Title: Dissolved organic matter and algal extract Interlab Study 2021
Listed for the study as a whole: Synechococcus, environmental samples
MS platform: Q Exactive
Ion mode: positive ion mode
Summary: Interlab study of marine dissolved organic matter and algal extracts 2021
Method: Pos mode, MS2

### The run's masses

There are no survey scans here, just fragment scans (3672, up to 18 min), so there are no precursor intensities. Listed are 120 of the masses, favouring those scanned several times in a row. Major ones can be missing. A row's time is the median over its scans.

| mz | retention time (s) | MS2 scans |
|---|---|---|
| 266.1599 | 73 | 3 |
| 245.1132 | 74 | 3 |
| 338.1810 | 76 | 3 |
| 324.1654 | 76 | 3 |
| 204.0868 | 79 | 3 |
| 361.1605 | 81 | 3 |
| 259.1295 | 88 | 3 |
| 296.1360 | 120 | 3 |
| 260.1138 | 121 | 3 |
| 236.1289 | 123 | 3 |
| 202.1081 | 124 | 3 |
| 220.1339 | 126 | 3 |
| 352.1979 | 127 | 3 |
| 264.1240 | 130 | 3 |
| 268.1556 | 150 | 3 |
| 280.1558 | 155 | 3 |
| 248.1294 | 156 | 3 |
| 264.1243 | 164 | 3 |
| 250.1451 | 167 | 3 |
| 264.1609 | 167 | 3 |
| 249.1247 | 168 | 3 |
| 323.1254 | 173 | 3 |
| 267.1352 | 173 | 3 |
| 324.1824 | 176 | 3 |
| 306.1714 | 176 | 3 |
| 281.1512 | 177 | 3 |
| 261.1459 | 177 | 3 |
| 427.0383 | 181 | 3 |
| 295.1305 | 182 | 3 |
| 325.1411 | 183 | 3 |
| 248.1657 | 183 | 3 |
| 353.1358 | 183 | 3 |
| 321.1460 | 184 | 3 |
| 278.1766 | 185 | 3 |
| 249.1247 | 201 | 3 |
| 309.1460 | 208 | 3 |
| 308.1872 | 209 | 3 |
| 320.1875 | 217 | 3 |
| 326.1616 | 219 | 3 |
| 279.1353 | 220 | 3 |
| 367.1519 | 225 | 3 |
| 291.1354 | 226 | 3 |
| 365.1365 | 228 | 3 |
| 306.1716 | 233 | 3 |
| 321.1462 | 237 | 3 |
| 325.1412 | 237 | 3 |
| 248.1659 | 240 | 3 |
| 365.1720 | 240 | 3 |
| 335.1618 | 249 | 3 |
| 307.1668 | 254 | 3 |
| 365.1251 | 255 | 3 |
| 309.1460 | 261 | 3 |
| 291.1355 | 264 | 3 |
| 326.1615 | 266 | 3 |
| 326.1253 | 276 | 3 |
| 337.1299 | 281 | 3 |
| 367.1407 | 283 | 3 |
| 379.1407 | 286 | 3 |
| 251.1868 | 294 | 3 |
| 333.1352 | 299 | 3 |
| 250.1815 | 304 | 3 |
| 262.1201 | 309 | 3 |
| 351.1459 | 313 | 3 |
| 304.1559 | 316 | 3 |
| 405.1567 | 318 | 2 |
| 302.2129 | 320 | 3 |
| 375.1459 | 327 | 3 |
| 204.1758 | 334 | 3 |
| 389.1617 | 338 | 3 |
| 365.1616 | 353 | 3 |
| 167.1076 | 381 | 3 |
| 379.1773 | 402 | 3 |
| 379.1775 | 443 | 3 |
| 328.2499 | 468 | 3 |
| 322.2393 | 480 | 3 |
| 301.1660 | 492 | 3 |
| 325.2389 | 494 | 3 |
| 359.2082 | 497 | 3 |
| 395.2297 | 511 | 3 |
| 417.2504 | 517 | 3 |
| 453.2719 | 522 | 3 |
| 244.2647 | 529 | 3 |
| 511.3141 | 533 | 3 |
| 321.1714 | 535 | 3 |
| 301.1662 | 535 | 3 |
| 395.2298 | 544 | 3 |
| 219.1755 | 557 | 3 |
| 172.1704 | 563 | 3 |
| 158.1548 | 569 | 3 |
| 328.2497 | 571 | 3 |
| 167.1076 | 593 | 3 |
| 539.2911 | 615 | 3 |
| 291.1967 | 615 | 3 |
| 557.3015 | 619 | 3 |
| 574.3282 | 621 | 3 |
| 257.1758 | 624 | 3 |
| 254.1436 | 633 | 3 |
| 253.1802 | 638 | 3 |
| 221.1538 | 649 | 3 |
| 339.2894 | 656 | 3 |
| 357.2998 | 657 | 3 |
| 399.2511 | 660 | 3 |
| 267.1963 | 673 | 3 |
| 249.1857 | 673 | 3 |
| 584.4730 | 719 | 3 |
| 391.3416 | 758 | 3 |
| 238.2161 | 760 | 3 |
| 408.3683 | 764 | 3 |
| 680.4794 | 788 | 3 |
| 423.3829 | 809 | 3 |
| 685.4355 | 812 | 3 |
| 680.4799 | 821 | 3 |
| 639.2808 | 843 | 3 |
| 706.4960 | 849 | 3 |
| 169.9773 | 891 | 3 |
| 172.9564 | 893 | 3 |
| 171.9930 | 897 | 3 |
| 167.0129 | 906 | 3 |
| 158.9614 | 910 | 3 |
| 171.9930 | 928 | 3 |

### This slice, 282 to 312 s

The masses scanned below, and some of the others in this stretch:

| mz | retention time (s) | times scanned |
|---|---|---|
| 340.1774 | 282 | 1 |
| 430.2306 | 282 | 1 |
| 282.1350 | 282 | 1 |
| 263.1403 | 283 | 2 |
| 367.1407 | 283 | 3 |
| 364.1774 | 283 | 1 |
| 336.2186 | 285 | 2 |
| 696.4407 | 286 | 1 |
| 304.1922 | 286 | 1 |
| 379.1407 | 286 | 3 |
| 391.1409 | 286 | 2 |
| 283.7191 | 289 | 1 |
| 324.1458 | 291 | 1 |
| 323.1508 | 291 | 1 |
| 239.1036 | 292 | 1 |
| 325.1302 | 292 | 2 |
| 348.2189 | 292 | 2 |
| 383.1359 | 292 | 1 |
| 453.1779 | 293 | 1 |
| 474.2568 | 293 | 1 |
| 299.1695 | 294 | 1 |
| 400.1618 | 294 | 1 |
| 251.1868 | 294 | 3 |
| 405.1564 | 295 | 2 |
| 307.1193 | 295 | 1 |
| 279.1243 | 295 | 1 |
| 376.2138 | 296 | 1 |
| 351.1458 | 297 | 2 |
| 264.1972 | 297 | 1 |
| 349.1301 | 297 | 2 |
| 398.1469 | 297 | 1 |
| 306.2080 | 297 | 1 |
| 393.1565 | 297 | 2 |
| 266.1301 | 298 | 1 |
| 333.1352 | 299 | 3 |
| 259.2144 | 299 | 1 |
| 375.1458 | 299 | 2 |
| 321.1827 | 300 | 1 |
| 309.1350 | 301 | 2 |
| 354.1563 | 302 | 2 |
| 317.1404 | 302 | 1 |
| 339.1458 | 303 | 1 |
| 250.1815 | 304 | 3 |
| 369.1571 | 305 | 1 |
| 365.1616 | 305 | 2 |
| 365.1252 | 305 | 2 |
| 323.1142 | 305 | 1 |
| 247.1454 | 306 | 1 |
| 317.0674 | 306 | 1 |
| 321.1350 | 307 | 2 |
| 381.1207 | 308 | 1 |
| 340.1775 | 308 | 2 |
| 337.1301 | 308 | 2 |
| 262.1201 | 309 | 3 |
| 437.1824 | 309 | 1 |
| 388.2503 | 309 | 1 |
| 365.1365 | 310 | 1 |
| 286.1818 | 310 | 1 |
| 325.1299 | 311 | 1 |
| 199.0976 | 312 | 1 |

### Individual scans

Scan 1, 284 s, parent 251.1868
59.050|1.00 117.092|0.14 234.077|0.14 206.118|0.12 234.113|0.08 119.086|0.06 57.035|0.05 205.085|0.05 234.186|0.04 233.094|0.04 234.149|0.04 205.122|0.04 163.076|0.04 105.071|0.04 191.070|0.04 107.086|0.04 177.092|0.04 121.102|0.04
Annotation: Fragment formulas: 117.092 C6H13O2+, 59.050 C3H7O+. [M+H]+ of C12H26O5; best candidate, uncertain: Tetrapropylene glycol, CC(O)COC(C)COC(C)COC(C)CO. Class: Organooxygen compounds.
Candidates for C12H26O5 [M+H]+, with the chance of each:
- Tetrapropylene glycol, CC(O)COC(C)COC(C)COC(C)CO (0.51)
- CC(O)COC(C)COCC(C)OCC(C)O (0.07)
- none of these (0.42)

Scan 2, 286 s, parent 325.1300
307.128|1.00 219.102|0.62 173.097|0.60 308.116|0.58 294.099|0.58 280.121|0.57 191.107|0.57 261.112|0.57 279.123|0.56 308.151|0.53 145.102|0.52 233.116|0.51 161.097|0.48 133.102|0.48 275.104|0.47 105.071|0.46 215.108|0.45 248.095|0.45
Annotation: Peaks explained: 279.123 C15H19O5+, 219.102 C13H15O3+, 191.107 C12H15O2+, 173.097 C12H13O+, 161.097 C11H13O+, 145.102 C11H13+. Ion C16H21O7+, likely [M+H]+ of C16H20O7; structure open.

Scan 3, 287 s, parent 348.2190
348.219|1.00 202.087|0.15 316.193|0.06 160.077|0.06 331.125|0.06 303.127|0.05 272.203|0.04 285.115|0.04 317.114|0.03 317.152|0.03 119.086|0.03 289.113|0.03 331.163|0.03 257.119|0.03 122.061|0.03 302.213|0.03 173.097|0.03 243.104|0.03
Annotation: Fragment formulas: 316.193 C19H26NO3+, 202.087 C12H12NO2+, 160.077 C10H10NO+. The ion is C20H30NO4+.

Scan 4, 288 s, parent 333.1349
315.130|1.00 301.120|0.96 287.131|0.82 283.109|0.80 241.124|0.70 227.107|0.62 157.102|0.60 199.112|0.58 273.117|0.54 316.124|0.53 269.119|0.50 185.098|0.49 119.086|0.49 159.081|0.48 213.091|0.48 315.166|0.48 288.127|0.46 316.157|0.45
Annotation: Precursor loses CH2O2 to 287.131, CH2O2 + H2O to 269.119, C6H8O6 to 157.102. Fragments: 287.131 C17H19O4+, 241.124 C16H17O2+. Tentative composition C18H21O6+.

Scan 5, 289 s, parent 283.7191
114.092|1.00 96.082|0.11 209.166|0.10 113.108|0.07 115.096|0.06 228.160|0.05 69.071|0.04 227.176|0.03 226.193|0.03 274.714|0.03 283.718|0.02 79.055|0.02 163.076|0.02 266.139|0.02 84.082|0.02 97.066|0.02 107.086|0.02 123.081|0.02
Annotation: No confident formula. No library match.

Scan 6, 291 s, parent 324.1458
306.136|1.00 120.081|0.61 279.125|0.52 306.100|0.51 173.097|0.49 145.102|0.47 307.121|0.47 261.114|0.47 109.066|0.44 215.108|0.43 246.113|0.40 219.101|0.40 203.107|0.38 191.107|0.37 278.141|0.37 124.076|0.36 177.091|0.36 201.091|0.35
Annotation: Fragments: 306.136 C16H20NO5+, 279.125 C15H19O5+, 173.097 C12H13O+, 145.102 C11H13+. The ion is C16H22NO6+.

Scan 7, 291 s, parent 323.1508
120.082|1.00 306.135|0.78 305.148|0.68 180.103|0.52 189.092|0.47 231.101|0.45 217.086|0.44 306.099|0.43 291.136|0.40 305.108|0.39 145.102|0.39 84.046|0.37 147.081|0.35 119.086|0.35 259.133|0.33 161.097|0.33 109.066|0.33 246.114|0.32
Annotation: Precursor loses C6H10O5 to 161.097. Low-mass fragments fit 145.102 C11H13+, 120.082 C8H10N+, 119.086 C9H11+, 109.066 C7H9O+, 84.046 C4H6NO+. Possible markers: 120.082 (phenylalanine immonium), 84.046 (glutamate or glutamine fragment). No confident formula. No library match.

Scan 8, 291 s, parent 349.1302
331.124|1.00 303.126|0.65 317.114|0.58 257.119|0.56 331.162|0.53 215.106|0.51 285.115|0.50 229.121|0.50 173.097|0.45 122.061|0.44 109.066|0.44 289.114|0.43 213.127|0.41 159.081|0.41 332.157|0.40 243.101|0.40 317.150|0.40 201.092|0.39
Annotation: Precursor loses CH2O2 to 303.126, CH2O2 + H2O to 285.115, C6H8O6 to 173.097. Assigned ions: 303.126 C17H19O5+, 257.119 C16H17O3+. Ion C18H21O7+, likely [M+H]+ of C18H20O7; structure open.

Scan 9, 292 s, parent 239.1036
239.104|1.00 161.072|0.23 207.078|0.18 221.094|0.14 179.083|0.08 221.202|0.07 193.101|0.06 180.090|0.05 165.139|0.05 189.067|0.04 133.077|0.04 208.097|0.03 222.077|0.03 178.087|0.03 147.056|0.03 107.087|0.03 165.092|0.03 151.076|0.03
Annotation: Peaks explained: 221.094 C11H13N2O3+, 207.078 C10H11N2O3+, 161.072 C9H9N2O+. The ion is C11H15N2O4+.

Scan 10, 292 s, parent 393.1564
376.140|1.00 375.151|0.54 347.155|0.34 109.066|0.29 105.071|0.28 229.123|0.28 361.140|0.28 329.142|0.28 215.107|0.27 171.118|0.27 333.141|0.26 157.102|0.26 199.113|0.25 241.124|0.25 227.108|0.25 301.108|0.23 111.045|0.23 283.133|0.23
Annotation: Precursor loses CH2O2 + H2O to 329.142. Low-mass fragments fit 171.118 C13H15+, 157.102 C12H13+, 111.045 C6H7O2+, 109.066 C7H9O+, 105.071 C8H9+. No confident formula. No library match.

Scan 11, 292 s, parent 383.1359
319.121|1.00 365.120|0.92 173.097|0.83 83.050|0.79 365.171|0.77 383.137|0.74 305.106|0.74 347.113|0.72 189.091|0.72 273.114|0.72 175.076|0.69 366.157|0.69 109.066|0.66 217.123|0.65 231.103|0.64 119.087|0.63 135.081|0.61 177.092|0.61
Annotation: Fragments: 319.121 C17H19O6+, 173.097 C12H13O+. Ion C18H23O9+, likely [M+H]+ of C18H22O9; structure open.

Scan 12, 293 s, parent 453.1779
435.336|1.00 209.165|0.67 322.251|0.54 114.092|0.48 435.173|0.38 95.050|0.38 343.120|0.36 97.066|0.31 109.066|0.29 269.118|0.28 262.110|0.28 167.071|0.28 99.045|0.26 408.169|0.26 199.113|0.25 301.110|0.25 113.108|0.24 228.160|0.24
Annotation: Low-mass fragments fit 114.092 C6H12NO+, 109.066 C7H9O+, 99.045 C5H7O2+, 97.066 C6H9O+, 95.050 C6H7O+. No confident formula. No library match.

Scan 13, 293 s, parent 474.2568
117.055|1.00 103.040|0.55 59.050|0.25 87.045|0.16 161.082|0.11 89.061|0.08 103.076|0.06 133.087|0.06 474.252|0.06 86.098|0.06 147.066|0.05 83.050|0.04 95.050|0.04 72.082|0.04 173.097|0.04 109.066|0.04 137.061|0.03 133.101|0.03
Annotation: [M+NH4]+ of C19H36O12; best candidate, uncertain: COC(=O)COCCOCCOCCOCCOCCOCCOCCOCC(=O)O. Class: Carboxylic acids and derivatives. This scan alone may not settle the call.
Candidates for C19H36O12 [M+NH4]+, with the chance of each:
- COC(=O)COCCOCCOCCOCCOCCOCCOCCOCC(=O)O (0.64)
- none of these (0.36)

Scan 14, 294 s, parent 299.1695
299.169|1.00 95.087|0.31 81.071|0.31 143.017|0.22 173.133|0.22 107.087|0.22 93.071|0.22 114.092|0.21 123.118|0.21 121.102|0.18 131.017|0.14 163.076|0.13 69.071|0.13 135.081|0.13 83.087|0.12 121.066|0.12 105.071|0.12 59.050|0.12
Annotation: Low-mass fragments fit 114.092 C6H12NO+, 107.087 C8H11+, 95.087 C7H11+, 93.071 C7H9+, 81.071 C6H9+. No confident formula. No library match.

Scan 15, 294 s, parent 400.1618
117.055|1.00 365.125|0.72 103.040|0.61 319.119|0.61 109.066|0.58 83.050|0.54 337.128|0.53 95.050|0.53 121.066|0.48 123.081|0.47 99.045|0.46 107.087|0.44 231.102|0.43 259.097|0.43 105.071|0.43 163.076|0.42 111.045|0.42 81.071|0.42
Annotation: Comes out with scan 11, and the two masses fit one molecule, C18H22O9, as [M+H]+ there and [M+NH4]+ here. The ion is then C18H26NO9+.

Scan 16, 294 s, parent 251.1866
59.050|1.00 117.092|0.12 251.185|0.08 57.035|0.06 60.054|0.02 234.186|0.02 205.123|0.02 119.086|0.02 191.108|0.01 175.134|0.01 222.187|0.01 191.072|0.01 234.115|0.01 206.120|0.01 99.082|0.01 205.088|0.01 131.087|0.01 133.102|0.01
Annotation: Peaks explained: 117.092 C6H13O2+, 59.050 C3H7O+. [M+H]+ of C12H26O5; best candidate, uncertain: Tetrapropylene glycol, CC(O)COC(C)COC(C)COC(C)CO. Class: Organooxygen compounds.
Candidates for C12H26O5 [M+H]+, with the chance of each:
- Tetrapropylene glycol, CC(O)COC(C)COC(C)COC(C)CO (0.52)
- CC(O)COCC(C)OC(C)COCC(C)O (0.07)
- 1-[2-[2-(2-hydroxypropoxy)propoxy]propoxy]propan-2-ol, CC(O)COCC(C)OCC(C)OCC(C)O (0.06)
- 3-[3-[3-(3-hydroxypropoxy)propoxy]propoxy]propan-1-ol, OCCCOCCCOCCCOCCCO (0.04)
- none of these (0.31)

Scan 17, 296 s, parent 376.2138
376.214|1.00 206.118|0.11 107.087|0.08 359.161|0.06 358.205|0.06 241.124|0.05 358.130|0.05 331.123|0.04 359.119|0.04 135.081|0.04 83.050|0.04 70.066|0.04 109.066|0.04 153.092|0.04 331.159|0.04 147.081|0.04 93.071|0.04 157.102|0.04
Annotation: Peaks explained: 358.205 C21H28NO4+, 206.118 C12H16NO2+, 107.087 C8H11+. The ion is C21H30NO5+.
Candidates for C21H26O5 [M+NH4]+, with the chance of each:
- prednisone, CC12C=CC(=O)C=C1CCC1C2C(=O)CC2(C)C1CCC2(O)C(=O)CO (0.19)
- none of these (0.81)

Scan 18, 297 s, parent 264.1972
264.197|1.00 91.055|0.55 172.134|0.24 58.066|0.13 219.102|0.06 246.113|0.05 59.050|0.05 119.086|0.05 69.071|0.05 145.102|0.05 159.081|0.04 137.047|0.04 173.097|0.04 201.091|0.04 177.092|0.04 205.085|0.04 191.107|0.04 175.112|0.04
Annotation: Fragments: 172.134 C9H18NO2+, 91.055 C7H7+. Ion C16H26NO2+, likely [M]+ of C16H26NO2; structure open. Class: Benzene and substituted derivatives.

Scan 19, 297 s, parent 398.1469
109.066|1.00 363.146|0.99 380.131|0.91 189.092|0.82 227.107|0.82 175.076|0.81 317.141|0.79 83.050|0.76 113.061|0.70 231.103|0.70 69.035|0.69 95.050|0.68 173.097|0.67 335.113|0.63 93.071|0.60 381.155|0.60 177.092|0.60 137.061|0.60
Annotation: Peaks explained: 227.107 C15H15O2+, 189.092 C12H13O2+, 109.066 C7H9O+. The ion is C18H24NO9+.

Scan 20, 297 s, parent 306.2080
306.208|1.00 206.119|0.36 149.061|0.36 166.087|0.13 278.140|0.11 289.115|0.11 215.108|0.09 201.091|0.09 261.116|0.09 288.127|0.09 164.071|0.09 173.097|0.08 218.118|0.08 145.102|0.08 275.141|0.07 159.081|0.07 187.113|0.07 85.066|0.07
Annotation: Assigned product ions: 218.118 C13H16NO2+, 206.119 C12H16NO2+, 173.097 C12H13O+, 166.087 C9H12NO2+, 164.071 C9H10NO2+, 149.061 C9H9O2+. The ion is C18H28NO3+.

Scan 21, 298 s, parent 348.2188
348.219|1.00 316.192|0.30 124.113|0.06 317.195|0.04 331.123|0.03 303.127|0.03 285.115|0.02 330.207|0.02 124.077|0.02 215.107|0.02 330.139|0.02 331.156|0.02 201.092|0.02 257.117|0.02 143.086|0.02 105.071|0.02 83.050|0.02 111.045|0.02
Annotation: Precursor loses CH4O to 316.192. Assigned ions: 330.207 C20H28NO3+, 316.192 C19H26NO3+, 124.113 C8H14N+. Ion C20H30NO4+, likely [M+H]+ of C20H29NO4; structure open.

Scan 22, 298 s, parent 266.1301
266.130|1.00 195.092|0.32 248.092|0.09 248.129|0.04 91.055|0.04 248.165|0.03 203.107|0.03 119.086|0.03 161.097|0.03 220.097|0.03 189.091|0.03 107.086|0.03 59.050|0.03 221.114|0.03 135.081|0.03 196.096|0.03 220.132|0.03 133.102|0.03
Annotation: Tentative formulas, best first: C16H16N3O+, score 0.87. The first would be C16H15N3O as [M+H]+. If C16H16N3O+: fragment formulas: 195.092 C13H11N2+, 119.086 C9H11+, 91.055 C7H7+. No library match.

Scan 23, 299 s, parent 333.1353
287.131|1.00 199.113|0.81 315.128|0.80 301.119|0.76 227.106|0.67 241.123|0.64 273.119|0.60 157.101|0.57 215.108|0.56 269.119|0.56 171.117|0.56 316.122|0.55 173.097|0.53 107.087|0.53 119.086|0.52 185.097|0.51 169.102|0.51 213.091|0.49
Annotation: Precursor loses CH2O2 to 287.131, CH2O2 + H2O to 269.119, C6H8O6 to 157.101. Assigned ions: 287.131 C17H19O4+, 269.119 C17H17O3+, 241.123 C16H17O2+, 215.108 C14H15O2+, 199.113 C14H15O+, 157.101 C12H13+. Ion C18H21O6+, likely [M+H]+ of C18H20O6; structure open.

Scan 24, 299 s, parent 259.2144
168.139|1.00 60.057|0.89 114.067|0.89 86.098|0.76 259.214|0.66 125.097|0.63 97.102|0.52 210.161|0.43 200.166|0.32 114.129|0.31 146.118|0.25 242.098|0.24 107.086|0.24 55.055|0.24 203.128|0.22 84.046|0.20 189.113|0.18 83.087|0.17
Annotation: Tentative formulas, best first: C12H27N4O2+, score 0.88. The first would be C12H26N4O2 as [M+H]+. If C12H27N4O2+: assigned ions: 168.139 C10H18NO+, 114.067 C4H8N3O+. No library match.

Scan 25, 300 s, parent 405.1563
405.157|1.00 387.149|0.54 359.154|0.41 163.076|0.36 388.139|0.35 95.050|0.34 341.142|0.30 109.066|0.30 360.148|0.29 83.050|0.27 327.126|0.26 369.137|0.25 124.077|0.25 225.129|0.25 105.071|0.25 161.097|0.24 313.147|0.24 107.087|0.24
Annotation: Precursor loses 2 H2O to 369.137, CH2O2 + H2O to 341.142. Assigned ions: 163.076 C10H11O2+, 95.050 C6H7O+. Tentative composition C21H25O8+.

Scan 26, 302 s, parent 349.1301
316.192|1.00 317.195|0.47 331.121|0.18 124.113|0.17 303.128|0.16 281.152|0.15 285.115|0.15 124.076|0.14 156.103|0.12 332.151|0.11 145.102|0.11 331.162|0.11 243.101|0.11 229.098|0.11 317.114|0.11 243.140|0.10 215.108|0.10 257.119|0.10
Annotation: Precursor loses H2O to 331.121, CH2O2 + H2O to 285.115. Ion C18H21O7+, likely [M+H]+ of C18H20O7; structure open.

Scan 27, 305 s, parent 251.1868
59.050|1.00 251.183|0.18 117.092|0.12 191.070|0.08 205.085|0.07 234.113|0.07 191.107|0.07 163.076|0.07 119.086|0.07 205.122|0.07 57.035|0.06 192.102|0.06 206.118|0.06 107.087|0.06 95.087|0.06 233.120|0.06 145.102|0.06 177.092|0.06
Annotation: Fragments: 119.086 C9H11+, 117.092 C6H13O2+, 59.050 C3H7O+, 57.035 C3H5O+. [M+H]+ of C12H26O5; best candidate, uncertain: Tetrapropylene glycol, CC(O)COC(C)COC(C)COC(C)CO. Class: Organooxygen compounds.
Candidates for C12H26O5 [M+H]+, with the chance of each:
- Tetrapropylene glycol, CC(O)COC(C)COC(C)COC(C)CO (0.51)
- none of these (0.49)

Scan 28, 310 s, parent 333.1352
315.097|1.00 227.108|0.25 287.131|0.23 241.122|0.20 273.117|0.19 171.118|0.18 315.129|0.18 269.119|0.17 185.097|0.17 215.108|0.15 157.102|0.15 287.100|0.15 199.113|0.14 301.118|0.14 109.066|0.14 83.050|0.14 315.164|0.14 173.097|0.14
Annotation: Precursor loses CH2O2 to 287.131, CH2O2 + H2O to 269.119, C6H8O6 to 157.102. Low-mass fragments fit 171.118 C13H15+, 157.102 C12H13+, 109.066 C7H9O+, 83.050 C5H7O+. No confident formula. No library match.

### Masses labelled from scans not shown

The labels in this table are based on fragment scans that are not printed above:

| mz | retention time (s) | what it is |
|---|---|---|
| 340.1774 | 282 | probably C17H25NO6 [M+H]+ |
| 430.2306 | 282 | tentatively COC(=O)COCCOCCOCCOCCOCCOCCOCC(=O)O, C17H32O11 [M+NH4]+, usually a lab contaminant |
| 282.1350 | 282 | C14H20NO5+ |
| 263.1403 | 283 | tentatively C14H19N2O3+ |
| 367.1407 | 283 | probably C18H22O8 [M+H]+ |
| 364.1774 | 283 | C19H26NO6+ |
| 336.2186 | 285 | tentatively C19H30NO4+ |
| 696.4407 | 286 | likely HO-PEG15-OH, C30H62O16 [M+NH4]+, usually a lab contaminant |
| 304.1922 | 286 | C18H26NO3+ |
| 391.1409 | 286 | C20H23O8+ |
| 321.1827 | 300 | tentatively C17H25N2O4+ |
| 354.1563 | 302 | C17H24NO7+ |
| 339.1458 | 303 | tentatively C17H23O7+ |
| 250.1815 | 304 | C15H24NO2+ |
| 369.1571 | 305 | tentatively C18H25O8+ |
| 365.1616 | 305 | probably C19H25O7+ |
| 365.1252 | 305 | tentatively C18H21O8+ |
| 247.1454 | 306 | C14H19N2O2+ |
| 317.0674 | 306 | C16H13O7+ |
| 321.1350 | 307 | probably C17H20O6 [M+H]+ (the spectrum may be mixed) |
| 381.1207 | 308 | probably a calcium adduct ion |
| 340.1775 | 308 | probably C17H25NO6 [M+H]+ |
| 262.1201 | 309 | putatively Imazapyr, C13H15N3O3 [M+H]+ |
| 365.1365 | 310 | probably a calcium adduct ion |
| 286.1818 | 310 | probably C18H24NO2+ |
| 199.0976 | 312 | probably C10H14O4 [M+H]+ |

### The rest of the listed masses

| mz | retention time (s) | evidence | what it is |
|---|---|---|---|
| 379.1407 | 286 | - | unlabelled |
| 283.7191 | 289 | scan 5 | unlabelled |
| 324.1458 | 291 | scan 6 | C16H22NO6+ |
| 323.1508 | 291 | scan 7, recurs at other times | unlabelled (perhaps background, or a peak's tail) |
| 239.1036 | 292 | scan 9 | C11H15N2O4+ |
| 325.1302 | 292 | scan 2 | probably C16H20O7 [M+H]+ |
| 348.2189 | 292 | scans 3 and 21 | probably C20H29NO4 [M+H]+ |
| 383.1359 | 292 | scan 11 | probably C18H22O9 [M+H]+ |
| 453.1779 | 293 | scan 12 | unlabelled |
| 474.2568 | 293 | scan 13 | tentatively COC(=O)COCCOCCOCCOCCOCCOCCOCCOCC(=O)O, C19H36O12 [M+NH4]+, usually a lab contaminant |
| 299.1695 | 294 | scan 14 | unlabelled |
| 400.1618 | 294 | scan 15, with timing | probably [M+NH4]+ of the molecule that gives 383.1359 (C18H22O9) |
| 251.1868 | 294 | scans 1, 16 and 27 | tentatively Tetrapropylene glycol, C12H26O5 [M+H]+, usually a lab contaminant |
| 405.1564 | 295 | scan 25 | tentatively C21H25O8+ |
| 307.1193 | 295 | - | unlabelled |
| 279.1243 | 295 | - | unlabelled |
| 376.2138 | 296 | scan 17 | C21H30NO5+ |
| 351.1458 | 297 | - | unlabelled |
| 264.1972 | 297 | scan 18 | probably C16H26NO2 [M]+ |
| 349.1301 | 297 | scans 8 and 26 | probably C18H20O7 [M+H]+ |
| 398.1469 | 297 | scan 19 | C18H24NO9+ |
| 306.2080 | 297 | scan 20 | C18H28NO3+ |
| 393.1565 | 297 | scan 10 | unlabelled |
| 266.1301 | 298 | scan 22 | unlabelled |
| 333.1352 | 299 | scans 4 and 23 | probably C18H20O6 [M+H]+ |
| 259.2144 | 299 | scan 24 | unlabelled |
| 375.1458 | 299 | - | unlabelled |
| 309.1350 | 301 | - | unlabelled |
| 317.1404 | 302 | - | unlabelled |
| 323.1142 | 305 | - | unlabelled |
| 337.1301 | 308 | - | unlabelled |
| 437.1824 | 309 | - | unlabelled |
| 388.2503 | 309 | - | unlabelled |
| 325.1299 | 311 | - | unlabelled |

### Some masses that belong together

- At 292 s, 2 masses probably come from one molecule, C18H22O9: 383.1359 [M+H]+ and 400.1618 [M+NH4]+.